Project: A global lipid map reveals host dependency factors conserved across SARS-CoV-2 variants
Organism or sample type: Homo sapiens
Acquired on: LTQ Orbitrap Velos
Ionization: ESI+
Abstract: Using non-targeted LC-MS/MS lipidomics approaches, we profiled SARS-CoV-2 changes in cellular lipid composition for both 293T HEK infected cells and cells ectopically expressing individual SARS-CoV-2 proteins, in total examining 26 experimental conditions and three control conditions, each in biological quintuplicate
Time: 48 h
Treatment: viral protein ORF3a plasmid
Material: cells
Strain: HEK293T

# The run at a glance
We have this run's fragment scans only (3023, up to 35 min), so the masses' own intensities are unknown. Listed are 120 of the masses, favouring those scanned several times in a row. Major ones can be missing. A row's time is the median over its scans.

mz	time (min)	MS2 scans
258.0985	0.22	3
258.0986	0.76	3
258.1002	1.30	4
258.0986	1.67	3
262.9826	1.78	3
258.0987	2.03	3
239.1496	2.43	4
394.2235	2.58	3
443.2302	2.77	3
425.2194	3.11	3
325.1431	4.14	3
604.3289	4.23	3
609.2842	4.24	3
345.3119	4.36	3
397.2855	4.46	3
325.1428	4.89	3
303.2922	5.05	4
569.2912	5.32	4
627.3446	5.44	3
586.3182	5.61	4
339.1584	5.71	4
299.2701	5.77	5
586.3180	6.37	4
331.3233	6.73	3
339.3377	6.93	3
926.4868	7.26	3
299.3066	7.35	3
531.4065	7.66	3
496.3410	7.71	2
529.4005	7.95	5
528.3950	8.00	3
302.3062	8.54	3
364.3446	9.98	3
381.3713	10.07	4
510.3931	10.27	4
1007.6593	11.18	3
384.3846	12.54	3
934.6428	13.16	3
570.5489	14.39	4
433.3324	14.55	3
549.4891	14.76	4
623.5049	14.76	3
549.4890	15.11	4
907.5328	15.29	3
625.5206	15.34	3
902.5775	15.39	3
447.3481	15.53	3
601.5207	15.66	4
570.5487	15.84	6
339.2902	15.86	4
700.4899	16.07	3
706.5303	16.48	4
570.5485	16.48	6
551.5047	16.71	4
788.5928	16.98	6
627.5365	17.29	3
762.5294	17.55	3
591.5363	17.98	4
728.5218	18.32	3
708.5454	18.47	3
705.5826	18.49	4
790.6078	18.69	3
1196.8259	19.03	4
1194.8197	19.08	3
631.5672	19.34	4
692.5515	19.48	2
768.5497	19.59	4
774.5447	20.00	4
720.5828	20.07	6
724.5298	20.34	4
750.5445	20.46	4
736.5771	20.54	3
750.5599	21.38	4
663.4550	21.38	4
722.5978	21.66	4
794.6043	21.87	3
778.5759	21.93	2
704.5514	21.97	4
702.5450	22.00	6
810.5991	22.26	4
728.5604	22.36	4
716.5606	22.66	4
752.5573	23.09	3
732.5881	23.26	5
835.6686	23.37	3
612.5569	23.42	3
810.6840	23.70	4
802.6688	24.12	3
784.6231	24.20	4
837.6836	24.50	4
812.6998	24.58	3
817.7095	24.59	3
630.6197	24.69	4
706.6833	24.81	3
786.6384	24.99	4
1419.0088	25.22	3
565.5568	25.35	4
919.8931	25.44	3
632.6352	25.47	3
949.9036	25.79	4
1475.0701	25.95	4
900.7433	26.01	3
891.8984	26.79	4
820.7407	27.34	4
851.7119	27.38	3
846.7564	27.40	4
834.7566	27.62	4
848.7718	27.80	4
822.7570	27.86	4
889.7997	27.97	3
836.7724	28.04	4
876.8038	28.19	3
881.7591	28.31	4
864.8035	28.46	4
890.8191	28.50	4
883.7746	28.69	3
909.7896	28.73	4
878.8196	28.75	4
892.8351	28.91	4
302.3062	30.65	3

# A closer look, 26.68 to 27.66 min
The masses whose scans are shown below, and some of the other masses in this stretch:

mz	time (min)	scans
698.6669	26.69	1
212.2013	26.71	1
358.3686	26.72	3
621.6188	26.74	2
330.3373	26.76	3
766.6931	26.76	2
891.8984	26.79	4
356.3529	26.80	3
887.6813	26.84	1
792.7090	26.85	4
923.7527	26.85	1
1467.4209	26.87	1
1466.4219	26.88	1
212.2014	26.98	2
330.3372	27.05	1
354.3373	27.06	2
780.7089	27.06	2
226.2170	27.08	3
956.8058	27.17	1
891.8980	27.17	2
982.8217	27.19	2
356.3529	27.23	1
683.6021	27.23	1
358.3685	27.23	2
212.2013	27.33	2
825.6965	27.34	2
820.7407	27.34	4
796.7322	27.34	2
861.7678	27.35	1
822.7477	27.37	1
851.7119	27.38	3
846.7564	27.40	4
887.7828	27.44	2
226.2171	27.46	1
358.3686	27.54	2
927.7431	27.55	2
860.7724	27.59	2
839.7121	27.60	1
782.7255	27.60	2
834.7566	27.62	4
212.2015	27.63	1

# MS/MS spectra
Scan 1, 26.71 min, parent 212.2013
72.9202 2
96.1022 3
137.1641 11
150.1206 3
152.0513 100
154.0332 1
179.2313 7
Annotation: Best ion formula, uncertain: C13H26NO+. Much of the strong signal is not assigned to this ion.

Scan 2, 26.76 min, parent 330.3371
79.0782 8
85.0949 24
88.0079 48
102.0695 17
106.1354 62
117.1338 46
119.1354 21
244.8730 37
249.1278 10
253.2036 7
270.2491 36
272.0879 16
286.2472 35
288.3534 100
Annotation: Best ion formula, uncertain: C20H44NO2+. Much of the strong signal is not assigned to this ion.

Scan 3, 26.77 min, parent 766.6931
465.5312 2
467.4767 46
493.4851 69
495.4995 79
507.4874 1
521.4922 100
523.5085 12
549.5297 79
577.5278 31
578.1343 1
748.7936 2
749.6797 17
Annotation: Best ion formula, uncertain: C47H92NO6+. This scan alone may not settle the call.

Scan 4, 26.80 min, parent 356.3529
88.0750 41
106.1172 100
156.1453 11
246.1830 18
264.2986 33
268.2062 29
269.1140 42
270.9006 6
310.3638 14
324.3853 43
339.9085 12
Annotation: Ion C22H46NO2+, likely [M+H]+ of C22H45NO2; structure open.

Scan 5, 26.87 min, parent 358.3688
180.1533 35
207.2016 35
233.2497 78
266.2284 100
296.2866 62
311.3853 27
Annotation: Best ion formula, uncertain: C22H48NO2+.

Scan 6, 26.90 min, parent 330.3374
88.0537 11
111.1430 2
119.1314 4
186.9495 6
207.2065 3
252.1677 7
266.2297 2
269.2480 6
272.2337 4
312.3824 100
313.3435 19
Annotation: Best ion formula, uncertain: C20H44NO2+. Much of the strong signal is not assigned to this ion.

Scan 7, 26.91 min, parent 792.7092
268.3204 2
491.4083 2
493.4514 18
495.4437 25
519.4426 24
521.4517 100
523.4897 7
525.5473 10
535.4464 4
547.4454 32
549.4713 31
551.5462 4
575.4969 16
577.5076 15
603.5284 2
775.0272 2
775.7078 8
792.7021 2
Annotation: Composition C49H94NO6+; not identified further.

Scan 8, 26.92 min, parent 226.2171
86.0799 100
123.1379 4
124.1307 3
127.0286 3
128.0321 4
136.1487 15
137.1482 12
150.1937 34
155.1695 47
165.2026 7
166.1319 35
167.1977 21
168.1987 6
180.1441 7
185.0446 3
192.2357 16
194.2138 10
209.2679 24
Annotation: Best ion formula, uncertain: C14H28NO+. This scan alone may not settle the call. Much of the strong signal is not assigned to this ion.

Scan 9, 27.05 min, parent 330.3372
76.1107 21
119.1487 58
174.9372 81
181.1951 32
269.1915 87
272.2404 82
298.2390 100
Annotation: Composition C20H44NO2+; not identified further. Much of the strong signal is not assigned to this ion.

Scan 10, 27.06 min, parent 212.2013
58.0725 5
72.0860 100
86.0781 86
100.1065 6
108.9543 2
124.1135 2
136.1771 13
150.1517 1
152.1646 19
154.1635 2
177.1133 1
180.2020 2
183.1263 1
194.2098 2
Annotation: Best ion formula, uncertain: C13H26NO+. Much of the strong signal is not assigned to this ion.

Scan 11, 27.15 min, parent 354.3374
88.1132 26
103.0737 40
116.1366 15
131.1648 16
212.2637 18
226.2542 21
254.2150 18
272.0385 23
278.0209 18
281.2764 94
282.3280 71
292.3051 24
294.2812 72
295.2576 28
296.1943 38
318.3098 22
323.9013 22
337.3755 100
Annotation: Best ion formula, uncertain: C22H44NO2+. Much of the strong signal is not assigned to this ion.

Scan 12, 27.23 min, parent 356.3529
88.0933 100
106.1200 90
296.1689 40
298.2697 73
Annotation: Composition C22H46NO2+; not identified further. Much of the strong signal is not assigned to this ion.

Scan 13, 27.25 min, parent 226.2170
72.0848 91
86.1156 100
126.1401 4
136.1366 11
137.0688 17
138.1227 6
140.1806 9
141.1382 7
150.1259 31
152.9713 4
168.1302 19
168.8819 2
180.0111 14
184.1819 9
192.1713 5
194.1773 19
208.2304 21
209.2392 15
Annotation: Best ion formula, uncertain: C14H28NO+. This scan alone may not settle the call. Much of the strong signal is not assigned to this ion.

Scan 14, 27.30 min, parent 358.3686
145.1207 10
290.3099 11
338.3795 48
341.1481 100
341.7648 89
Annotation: Composition C22H48NO2+; not identified further.

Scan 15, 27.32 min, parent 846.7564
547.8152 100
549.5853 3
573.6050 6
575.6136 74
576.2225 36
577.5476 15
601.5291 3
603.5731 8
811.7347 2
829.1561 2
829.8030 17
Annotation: Best ion formula, uncertain: C53H100NO6+. Much of the strong signal is not assigned to this ion.

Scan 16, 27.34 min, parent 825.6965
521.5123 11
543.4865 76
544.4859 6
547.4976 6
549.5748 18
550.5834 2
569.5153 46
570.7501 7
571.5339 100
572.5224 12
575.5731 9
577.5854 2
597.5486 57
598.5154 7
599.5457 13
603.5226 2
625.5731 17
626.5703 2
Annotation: Composition C51H94NaO6+; not identified further. This scan alone may not settle the call.

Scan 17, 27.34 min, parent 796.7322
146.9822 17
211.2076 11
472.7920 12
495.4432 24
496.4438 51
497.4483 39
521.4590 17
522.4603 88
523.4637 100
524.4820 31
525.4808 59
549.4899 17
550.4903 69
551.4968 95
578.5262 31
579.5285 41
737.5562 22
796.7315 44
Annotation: Best ion formula, uncertain: C49H96NO6+. What was isolated is the M+2 isotope of that ion.

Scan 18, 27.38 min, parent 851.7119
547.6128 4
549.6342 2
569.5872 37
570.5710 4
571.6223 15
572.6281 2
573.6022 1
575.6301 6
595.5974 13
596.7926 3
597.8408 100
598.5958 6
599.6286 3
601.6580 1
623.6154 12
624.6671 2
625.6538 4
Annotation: Composition C53H96NaO6+; not identified further. This scan alone may not settle the call.

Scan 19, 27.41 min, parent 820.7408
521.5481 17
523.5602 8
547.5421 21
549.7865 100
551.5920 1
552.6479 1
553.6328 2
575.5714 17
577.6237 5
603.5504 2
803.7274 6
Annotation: Composition C51H98NO6+; not identified further. This scan alone may not settle the call. Much of the strong signal is not assigned to this ion.

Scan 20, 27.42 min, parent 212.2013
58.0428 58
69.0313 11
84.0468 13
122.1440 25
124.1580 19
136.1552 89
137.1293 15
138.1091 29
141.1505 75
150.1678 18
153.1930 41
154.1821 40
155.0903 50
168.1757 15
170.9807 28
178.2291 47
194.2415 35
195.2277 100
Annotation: Best ion formula, uncertain: C13H26NO+. Much of the strong signal is not assigned to this ion.

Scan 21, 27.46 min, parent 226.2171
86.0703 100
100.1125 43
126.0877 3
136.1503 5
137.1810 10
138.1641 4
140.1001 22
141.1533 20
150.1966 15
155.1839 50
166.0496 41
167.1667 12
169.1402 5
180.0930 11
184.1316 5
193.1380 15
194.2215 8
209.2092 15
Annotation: Best ion formula, uncertain: C14H28NO+. This scan alone may not settle the call. Much of the strong signal is not assigned to this ion.

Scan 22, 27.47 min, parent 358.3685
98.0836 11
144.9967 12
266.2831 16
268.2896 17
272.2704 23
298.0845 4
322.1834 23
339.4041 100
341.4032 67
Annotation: Best ion formula, uncertain: C22H48NO2+.

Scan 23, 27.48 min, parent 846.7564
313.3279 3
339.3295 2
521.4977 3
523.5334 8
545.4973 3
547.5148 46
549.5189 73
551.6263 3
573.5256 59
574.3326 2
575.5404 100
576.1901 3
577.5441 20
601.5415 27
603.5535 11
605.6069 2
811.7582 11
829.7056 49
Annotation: Best ion formula, uncertain: C53H100NO6+.

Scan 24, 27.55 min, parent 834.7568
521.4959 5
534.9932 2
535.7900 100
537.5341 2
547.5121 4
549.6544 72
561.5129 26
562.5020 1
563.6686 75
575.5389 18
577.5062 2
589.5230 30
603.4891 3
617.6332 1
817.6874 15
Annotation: Best ion formula, uncertain: C52H100NO6+.

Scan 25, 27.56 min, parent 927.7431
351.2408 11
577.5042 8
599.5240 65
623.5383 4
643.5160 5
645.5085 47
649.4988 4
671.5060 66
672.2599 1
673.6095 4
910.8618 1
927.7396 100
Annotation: Composition C59H100NaO6+; not identified further. This scan alone may not settle the call.

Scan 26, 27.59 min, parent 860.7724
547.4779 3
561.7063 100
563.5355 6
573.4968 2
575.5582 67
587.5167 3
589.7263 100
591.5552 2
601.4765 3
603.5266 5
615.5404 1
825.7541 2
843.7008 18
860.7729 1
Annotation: Best ion formula, uncertain: C54H102NO6+.

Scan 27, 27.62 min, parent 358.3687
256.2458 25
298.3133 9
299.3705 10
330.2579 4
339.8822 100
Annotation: Composition C22H48NO2+; not identified further.

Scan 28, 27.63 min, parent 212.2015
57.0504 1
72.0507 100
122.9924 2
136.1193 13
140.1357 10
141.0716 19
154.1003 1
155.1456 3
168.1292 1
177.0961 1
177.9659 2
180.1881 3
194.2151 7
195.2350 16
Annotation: Best ion formula, uncertain: C13H26NO+. Much of the strong signal is not assigned to this ion.

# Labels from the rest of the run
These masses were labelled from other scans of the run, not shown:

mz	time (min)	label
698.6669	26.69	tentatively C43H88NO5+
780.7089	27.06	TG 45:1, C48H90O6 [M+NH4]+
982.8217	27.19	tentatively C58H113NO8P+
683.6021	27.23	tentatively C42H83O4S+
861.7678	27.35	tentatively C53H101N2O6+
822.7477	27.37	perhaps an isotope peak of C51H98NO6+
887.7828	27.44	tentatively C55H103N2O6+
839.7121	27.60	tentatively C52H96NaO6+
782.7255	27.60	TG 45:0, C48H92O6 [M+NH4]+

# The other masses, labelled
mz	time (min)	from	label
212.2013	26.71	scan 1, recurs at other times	tentatively C13H26NO+ (the spectrum may be mixed) (perhaps background, or a peak's tail)
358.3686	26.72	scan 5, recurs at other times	tentatively C22H48NO2+ (perhaps background, or a peak's tail)
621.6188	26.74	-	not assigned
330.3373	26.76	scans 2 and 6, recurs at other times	tentatively C20H44NO2+ (the spectrum may be mixed) (perhaps background, or a peak's tail)
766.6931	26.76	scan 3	tentatively C47H92NO6+
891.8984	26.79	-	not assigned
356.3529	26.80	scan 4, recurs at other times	probably C22H45NO2 [M+H]+ (perhaps background, or a peak's tail)
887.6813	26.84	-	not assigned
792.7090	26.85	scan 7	probably C49H94NO6+
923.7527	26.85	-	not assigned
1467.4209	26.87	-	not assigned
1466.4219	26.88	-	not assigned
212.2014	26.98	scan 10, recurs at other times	tentatively C13H26NO+ (the spectrum may be mixed) (perhaps background, or a peak's tail)
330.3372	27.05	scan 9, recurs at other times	probably C20H44NO2+ (the spectrum may be mixed) (perhaps background, or a peak's tail)
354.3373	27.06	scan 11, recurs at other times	tentatively C22H44NO2+ (the spectrum may be mixed) (perhaps background, or a peak's tail)
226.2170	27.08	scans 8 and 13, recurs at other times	tentatively C14H28NO+ (the spectrum may be mixed) (perhaps background, or a peak's tail)
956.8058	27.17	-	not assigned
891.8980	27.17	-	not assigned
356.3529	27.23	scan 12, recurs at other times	probably C22H46NO2+ (the spectrum may be mixed) (perhaps background, or a peak's tail)
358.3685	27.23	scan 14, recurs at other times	probably C22H48NO2+ (perhaps background, or a peak's tail)
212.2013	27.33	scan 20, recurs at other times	tentatively C13H26NO+ (the spectrum may be mixed) (perhaps background, or a peak's tail)
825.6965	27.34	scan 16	probably C51H94NaO6+
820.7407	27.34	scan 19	probably C51H98NO6+ (the spectrum may be mixed)
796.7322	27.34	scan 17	perhaps an isotope peak of C49H96NO6+
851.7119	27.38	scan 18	probably C53H96NaO6+
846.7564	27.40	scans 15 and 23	tentatively C53H100NO6+ (the spectrum may be mixed)
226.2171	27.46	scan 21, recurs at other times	tentatively C14H28NO+ (the spectrum may be mixed) (perhaps background, or a peak's tail)
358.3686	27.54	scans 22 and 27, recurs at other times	tentatively C22H48NO2+ (perhaps background, or a peak's tail)
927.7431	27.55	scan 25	probably C59H100NaO6+
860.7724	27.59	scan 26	tentatively C54H102NO6+
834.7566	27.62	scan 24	tentatively C52H100NO6+
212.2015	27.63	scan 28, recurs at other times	tentatively C13H26NO+ (the spectrum may be mixed) (perhaps background, or a peak's tail)